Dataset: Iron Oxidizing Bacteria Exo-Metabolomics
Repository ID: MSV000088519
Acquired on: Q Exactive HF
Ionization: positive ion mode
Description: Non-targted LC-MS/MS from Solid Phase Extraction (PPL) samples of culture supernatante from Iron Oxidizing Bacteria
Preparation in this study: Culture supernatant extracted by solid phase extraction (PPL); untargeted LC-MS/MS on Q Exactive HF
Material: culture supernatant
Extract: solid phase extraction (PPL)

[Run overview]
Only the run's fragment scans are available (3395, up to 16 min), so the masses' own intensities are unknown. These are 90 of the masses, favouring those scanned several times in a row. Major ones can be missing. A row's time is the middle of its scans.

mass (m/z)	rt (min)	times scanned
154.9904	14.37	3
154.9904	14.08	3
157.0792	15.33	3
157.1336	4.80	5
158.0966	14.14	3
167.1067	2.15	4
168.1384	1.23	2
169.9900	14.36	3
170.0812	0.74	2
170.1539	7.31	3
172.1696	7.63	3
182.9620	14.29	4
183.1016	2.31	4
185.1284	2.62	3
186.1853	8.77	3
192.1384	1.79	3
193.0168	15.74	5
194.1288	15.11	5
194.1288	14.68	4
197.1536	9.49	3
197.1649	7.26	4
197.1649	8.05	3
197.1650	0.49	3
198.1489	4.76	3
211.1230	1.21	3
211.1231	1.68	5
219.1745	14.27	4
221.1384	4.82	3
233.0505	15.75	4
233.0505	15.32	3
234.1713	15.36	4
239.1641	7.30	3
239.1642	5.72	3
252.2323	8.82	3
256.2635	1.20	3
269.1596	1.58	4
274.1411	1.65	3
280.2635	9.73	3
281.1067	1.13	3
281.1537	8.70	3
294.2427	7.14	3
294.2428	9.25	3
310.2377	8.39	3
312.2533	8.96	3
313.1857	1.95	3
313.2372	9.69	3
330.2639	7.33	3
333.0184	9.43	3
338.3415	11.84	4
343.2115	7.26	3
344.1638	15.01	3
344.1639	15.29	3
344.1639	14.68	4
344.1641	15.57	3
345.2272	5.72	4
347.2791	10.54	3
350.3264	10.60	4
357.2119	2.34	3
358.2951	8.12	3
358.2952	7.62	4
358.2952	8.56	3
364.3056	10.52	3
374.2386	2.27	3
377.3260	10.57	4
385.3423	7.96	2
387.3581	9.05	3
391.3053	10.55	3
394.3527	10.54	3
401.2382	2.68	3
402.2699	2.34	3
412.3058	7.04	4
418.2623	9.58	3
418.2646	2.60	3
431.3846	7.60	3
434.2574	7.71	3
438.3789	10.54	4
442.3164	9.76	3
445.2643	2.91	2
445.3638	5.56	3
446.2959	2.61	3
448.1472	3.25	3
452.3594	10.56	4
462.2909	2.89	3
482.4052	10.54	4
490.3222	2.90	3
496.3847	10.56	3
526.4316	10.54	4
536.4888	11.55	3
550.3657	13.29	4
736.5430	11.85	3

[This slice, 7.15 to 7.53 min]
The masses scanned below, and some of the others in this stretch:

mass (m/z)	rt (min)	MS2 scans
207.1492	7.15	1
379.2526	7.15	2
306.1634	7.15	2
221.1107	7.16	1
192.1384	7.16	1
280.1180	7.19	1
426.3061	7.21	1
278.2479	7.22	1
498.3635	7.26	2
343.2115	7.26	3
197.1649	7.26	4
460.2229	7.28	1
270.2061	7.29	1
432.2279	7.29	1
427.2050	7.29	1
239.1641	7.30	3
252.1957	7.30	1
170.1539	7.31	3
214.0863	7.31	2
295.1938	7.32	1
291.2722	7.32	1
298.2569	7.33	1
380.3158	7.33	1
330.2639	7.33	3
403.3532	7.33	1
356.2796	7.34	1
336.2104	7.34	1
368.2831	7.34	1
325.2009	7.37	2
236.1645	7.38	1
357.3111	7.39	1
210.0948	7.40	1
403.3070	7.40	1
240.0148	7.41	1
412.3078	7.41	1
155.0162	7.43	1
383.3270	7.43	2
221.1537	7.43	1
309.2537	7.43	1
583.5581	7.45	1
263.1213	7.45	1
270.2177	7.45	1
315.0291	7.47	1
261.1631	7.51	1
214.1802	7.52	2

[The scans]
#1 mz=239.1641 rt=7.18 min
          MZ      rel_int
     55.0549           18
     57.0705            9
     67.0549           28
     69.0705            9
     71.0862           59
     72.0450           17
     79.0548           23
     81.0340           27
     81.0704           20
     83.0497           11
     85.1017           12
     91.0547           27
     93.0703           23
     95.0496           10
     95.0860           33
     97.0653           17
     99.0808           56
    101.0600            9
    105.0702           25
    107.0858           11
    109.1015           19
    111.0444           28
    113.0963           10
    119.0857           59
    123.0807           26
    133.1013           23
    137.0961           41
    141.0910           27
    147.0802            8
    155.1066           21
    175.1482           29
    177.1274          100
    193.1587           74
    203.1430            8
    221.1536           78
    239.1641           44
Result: Ion formula C14H23O3+; adduct and structure open. (p = 1.00).
Fragment ions:
239.1641 = precursor
221.1536 = C14H21O2+ loss of H2O
203.1430 = C14H19O+ loss of 2 H2O
193.1587 = C13H21O+ loss of CH2O2
177.1274 = C12H17O+ loss of C2H6O2
175.1482 = C13H19+ loss of CH2O2 + H2O
155.1066 = C9H15O2+ loss of C5H8O
141.0910 = C8H13O2+ loss of C6H10O
137.0961 = C9H13O+
133.1013 = C10H13+
123.0807 = C8H11O+
119.0857 = C9H11+
113.0963 = C7H13O+
111.0444 = C6H7O2+
109.1015 = C8H13+
107.0858 = C8H11+
105.0702 = C8H9+
101.0600 = C5H9O2+
99.0808 = C6H11O+
97.0653 = C6H9O+
95.0860 = C7H11+
95.0496 = C6H7O+
93.0703 = C7H9+
91.0547 = C7H7+
85.1017 = C6H13+
83.0497 = C5H7O+
81.0704 = C6H9+
81.0340 = C5H5O+
79.0548 = C6H7+
71.0862 = C5H11+
69.0705 = C5H9+
67.0549 = C5H7+
57.0705 = C4H9+
55.0549 = C4H7+

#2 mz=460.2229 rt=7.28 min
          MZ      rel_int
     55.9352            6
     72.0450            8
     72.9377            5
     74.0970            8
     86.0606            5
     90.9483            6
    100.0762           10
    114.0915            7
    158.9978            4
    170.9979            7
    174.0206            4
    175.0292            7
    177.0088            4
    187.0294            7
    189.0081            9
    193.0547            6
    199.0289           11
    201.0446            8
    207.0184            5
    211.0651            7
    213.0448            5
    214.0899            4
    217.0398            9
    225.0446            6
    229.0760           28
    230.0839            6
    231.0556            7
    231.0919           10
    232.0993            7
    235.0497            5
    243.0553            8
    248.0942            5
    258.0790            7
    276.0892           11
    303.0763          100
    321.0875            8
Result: Fragments with one fitting formula: 114.0915 C6H12NO+, 100.0762 C5H10NO+, 86.0606 C4H8NO+, 74.0970 C4H12N+, 72.0450 C3H6NO+. No confident formula. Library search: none.

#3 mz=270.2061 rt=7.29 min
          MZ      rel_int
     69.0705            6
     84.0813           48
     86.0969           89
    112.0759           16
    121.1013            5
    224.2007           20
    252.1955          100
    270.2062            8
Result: Ion C15H28NO3+, likely [M+H]+ of C15H27NO3; structure open. (p = 1.00).
Possible structures for C15H27NO3 [M+H]+ (probability):
10-oxo-10-piperidin-1-yldecanoic acid, O=C(O)CCCCCCCCC(=O)N1CCCCC1 (in silico), p=21%
not listed, p=79%
Fragment ions:
270.2062 = precursor
252.1955 = C15H26NO2+ loss of H2O
224.2007 = C14H26NO+ loss of CH2O2
121.1013 = C9H13+
112.0759 = C6H10NO+
86.0969 = C5H12N+
84.0813 = C5H10N+
69.0705 = C5H9+

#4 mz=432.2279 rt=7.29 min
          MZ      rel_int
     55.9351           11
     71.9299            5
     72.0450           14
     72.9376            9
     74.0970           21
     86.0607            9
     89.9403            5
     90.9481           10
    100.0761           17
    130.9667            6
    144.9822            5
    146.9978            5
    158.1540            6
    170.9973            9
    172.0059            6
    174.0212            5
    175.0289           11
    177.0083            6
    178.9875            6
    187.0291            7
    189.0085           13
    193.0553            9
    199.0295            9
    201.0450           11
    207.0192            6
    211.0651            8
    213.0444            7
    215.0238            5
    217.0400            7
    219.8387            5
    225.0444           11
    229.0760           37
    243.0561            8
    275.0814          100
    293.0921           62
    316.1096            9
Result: Fragments with one fitting formula: 158.1540 C9H20NO+, 100.0761 C5H10NO+, 86.0607 C4H8NO+, 74.0970 C4H12N+, 72.0450 C3H6NO+. No confident formula. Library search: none.

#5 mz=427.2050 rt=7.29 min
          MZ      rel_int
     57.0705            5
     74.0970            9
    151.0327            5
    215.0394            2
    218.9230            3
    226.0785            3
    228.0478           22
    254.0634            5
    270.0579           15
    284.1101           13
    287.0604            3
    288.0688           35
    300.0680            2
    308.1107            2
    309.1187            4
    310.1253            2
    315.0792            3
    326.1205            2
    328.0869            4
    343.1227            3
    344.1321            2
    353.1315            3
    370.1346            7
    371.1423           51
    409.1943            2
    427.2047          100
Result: Precursor loses C4H8 to 371.1423. Fragments with one fitting formula: 74.0970 C4H12N+, 57.0705 C4H9+. No confident formula. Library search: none.

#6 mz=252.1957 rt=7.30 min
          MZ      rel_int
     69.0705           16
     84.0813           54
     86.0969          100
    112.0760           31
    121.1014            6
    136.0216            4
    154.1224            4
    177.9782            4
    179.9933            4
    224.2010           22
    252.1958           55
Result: Comes out with scan 3, and the two masses fit one molecule, C15H27NO3, as [M+H]+ there and [M+H-H2O]+ here. So this ion is probably C15H26NO2+.
Fragment ions:
252.1958 = precursor
224.2010 = C14H26NO+ loss of CO
121.1014 = C9H13+
112.0760 = C6H10NO+
86.0969 = C5H12N+
84.0813 = C5H10N+
69.0705 = C5H9+

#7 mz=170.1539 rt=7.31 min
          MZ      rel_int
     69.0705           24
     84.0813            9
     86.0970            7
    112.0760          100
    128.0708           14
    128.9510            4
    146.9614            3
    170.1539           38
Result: Ion formula C10H20NO+; adduct and structure open. (p = 0.97).
Fragment ions:
170.1539 = precursor
112.0760 = C6H10NO+ loss of C4H10
86.0970 = C5H12N+ loss of C5H8O
84.0813 = C5H10N+ loss of C5H10O
69.0705 = C5H9+

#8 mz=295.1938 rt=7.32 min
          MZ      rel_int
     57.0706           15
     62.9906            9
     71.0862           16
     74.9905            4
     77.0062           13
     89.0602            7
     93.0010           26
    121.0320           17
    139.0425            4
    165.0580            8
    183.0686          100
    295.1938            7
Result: Tentative formulas, best first: C14H31O4S+, score 0.88. If right, neutral C14H30O4S, [M+H]+. Under C14H31O4S+: peaks explained: 183.0686 C6H15O4S+, 165.0580 C6H13O3S+, 121.0320 C4H9O2S+, 93.0010 C2H5O2S+, 77.0062 C2H5OS+, 74.9905 C2H3OS+, 71.0862 C5H11+, 62.9906 CH3OS+, 57.0706 C4H9+. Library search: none.

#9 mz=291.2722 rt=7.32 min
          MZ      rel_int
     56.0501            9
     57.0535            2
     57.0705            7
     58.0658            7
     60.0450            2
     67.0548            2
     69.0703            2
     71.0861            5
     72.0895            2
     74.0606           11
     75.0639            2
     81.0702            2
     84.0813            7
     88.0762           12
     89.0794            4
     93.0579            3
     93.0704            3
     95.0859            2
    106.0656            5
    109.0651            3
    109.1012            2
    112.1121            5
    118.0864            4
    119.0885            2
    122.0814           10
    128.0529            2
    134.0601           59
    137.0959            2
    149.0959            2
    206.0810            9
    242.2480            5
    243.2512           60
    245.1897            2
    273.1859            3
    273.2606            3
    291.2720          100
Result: Ion formula probably C16H36NO3+. What was isolated is the M+1 isotope of that ion.

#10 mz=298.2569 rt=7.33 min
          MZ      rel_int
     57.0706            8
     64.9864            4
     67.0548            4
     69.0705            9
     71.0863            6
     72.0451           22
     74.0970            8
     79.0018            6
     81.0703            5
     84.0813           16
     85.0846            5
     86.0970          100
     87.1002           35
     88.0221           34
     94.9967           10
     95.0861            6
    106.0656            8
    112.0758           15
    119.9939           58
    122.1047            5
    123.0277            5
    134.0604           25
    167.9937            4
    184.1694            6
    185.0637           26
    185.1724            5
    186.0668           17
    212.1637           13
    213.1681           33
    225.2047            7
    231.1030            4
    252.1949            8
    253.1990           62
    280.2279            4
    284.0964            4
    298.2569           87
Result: Precursor loses C2H7N to 253.1990. Fragments with one fitting formula: 95.0861 C7H11+, 86.0970 C5H12N+, 84.0813 C5H10N+, 74.0970 C4H12N+, 69.0705 C5H9+. No confident formula. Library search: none.

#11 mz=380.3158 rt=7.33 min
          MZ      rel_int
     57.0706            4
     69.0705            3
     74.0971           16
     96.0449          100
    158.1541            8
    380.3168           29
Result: Ion formula C23H42NO3+; adduct and structure open. (p = 0.98).
Fragment ions:
380.3168 = precursor
158.1541 = C9H20NO+
96.0449 = C5H6NO+
74.0971 = C4H12N+
57.0706 = C4H9+

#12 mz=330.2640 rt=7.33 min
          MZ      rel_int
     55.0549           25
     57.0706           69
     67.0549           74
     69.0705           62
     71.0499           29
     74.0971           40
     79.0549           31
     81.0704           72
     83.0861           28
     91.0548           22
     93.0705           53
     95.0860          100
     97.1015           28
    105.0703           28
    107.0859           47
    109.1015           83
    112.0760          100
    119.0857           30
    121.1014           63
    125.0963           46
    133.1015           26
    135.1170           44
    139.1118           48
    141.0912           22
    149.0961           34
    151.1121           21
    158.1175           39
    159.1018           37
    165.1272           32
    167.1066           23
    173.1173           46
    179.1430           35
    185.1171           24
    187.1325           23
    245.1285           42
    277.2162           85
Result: Ion formula C18H36NO4+; adduct and structure open. (p = 1.00).
Fragment ions:
277.2162 = C18H29O2+ loss of 2 H2O + NH3
187.1325 = C10H19O3+
185.1171 = C10H17O3+
179.1430 = C12H19O+
173.1173 = C9H17O3+
167.1066 = C10H15O2+
165.1272 = C11H17O+
159.1018 = C8H15O3+
158.1175 = C8H16NO2+
151.1121 = C10H15O+
149.0961 = C10H13O+
141.0912 = C8H13O2+
139.1118 = C9H15O+
135.1170 = C10H15+
133.1015 = C10H13+
125.0963 = C8H13O+
121.1014 = C9H13+
119.0857 = C9H11+
109.1015 = C8H13+
107.0859 = C8H11+
105.0703 = C8H9+
97.1015 = C7H13+
95.0860 = C7H11+
93.0705 = C7H9+
91.0548 = C7H7+
83.0861 = C6H11+
81.0704 = C6H9+
79.0549 = C6H7+
71.0499 = C4H7O+
69.0705 = C5H9+
67.0549 = C5H7+
57.0706 = C4H9+
55.0549 = C4H7+

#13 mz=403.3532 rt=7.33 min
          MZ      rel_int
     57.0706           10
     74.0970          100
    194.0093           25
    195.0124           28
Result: Ion formula probably C22H47N2O4+. A better scan would help confirm this. (p = 0.82).
Fragment ions:
74.0970 = C4H12N+
57.0706 = C4H9+

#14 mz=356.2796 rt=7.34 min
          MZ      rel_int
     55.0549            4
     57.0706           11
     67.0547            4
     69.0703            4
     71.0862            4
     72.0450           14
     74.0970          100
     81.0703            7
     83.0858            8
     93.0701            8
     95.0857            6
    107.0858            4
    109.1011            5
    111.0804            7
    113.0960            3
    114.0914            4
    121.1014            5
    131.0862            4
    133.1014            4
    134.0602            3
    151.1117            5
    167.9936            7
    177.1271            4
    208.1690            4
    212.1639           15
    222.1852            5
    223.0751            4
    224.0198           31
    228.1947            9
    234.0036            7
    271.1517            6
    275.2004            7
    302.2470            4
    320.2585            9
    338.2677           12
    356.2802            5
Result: Ion formula C20H38NO4+; adduct and structure open. (p = 0.98).
Fragment ions:
356.2802 = precursor
320.2585 = C20H34NO2+ loss of 2 H2O
275.2004 = C18H27O2+
222.1852 = C14H24NO+
151.1117 = C10H15O+
133.1014 = C10H13+
121.1014 = C9H13+
111.0804 = C7H11O+
109.1011 = C8H13+
95.0857 = C7H11+
93.0701 = C7H9+
83.0858 = C6H11+
81.0703 = C6H9+
69.0703 = C5H9+
67.0547 = C5H7+
57.0706 = C4H9+

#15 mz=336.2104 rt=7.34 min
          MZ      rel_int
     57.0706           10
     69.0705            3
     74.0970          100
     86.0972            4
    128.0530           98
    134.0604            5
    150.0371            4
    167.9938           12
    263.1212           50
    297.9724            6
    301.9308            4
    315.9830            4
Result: Ion formula probably C18H30N3OS+. (p = 0.61).
Possible structures for C18H29N3OS [M+H]+ (probability):
1-(4-acetylphenyl)-3-[5-(diethylamino)pentan-2-yl]thiourea, CCN(CC)CCCC(C)NC(=S)Nc1ccc(C(C)=O)cc1, p=17%
not listed, p=83%
Fragment ions:
263.1212 = C14H19N2OS+ loss of C4H11N
134.0604 = C8H8NO+
128.0530 = C6H10NS+
74.0970 = C4H12N+
57.0706 = C4H9+

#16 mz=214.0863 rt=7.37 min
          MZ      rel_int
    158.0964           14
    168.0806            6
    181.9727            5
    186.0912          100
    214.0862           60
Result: Ion formula C13H12NO2+; adduct and structure open. (p = 1.00).
Fragment ions:
214.0862 = precursor
186.0912 = C12H12NO+ loss of CO
168.0806 = C12H10N+ loss of CH2O2
158.0964 = C11H12N+ loss of C2O2

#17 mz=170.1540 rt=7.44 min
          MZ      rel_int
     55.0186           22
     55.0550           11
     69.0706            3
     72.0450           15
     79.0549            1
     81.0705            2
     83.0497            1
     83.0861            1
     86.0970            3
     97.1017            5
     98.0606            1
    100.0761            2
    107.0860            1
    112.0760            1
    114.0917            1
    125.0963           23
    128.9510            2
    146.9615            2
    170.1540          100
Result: A weak lead: FA 8:1 amide of dimethylamine, C10H19NO, [M+H]+. (p = 0.67).
Fragment ions:
170.1540 = precursor
125.0963 = C8H13O+ loss of C2H7N
112.0760 = C6H10NO+ loss of C4H10
107.0860 = C8H11+
100.0761 = C5H10NO+ loss of C5H10
98.0606 = C5H8NO+ loss of C5H12
97.1017 = C7H13+ loss of C3H7NO
86.0970 = C5H12N+ loss of C5H8O
83.0861 = C6H11+ loss of C4H9NO
81.0705 = C6H9+ loss of C4H11NO
79.0549 = C6H7+
72.0450 = C3H6NO+ loss of C7H14
69.0706 = C5H9+
55.0550 = C4H7+
55.0186 = C3H3O+

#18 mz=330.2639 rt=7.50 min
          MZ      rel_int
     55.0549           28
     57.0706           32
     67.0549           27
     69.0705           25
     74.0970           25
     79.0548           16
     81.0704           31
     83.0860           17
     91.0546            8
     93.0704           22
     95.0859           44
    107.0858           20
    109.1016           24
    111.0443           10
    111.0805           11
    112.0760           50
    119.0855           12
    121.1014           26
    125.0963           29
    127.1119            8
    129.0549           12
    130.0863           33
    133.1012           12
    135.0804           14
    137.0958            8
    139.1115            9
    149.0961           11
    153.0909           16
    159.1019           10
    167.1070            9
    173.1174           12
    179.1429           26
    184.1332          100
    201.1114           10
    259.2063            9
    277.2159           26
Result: Ion formula C18H36NO4+; adduct and structure open. (p = 1.00).
Fragment ions:
259.2063 = C18H27O+
184.1332 = C10H18NO2+
179.1429 = C12H19O+
173.1174 = C9H17O3+
167.1070 = C10H15O2+
159.1019 = C8H15O3+
153.0909 = C9H13O2+
149.0961 = C10H13O+
139.1115 = C9H15O+
137.0958 = C9H13O+
135.0804 = C9H11O+
133.1012 = C10H13+
129.0549 = C6H9O3+
127.1119 = C8H15O+
125.0963 = C8H13O+
121.1014 = C9H13+
119.0855 = C9H11+
111.0805 = C7H11O+
111.0443 = C6H7O2+
109.1016 = C8H13+
107.0858 = C8H11+
95.0859 = C7H11+
93.0704 = C7H9+
91.0546 = C7H7+
83.0860 = C6H11+
81.0704 = C6H9+
79.0548 = C6H7+
69.0705 = C5H9+
67.0549 = C5H7+
57.0706 = C4H9+
55.0549 = C4H7+

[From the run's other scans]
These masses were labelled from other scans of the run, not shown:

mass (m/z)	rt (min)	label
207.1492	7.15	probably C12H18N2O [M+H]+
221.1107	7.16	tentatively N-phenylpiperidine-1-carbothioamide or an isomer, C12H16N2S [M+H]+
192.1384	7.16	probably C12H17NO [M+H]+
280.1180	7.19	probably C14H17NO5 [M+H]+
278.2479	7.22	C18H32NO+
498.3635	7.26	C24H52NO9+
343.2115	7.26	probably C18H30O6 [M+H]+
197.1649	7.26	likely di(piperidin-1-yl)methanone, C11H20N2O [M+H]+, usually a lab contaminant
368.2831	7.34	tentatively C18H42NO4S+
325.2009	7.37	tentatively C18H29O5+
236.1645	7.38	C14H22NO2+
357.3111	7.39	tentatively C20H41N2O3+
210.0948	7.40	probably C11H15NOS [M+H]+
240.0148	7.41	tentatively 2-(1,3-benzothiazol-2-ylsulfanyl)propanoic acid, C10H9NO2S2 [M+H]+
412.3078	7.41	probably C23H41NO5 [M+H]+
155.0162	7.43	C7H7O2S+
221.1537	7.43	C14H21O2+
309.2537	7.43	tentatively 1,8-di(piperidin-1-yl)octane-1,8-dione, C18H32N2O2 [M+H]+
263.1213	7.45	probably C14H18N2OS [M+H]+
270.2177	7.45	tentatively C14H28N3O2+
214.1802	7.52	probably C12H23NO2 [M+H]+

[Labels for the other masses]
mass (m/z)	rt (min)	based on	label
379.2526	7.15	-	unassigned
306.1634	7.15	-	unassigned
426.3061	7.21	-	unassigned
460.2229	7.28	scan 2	unassigned
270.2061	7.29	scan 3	probably C15H27NO3 [M+H]+
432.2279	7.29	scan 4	unassigned
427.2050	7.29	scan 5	unassigned
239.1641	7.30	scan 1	C14H23O3+
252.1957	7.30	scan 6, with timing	probably [M+H-H2O]+ of the molecule that gives 270.2061 (C15H27NO3)
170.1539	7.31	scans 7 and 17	tentatively FA 8:1 amide of dimethylamine, C10H19NO [M+H]+
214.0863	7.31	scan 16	C13H12NO2+
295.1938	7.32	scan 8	unassigned
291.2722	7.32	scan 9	perhaps an isotope peak of C16H36NO3+
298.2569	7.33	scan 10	unassigned
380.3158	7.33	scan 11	C23H42NO3+
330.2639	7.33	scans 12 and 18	C18H36NO4+
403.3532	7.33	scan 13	tentatively C22H47N2O4+
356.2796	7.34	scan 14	C20H38NO4+
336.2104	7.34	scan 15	tentatively C18H30N3OS+
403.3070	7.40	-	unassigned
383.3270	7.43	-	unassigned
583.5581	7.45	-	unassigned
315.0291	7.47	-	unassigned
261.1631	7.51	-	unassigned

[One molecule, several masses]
- At 7.29 min, 2 masses probably come from one molecule, C15H27NO3: 270.2061 [M+H]+ and 252.1957 [M+H-H2O]+.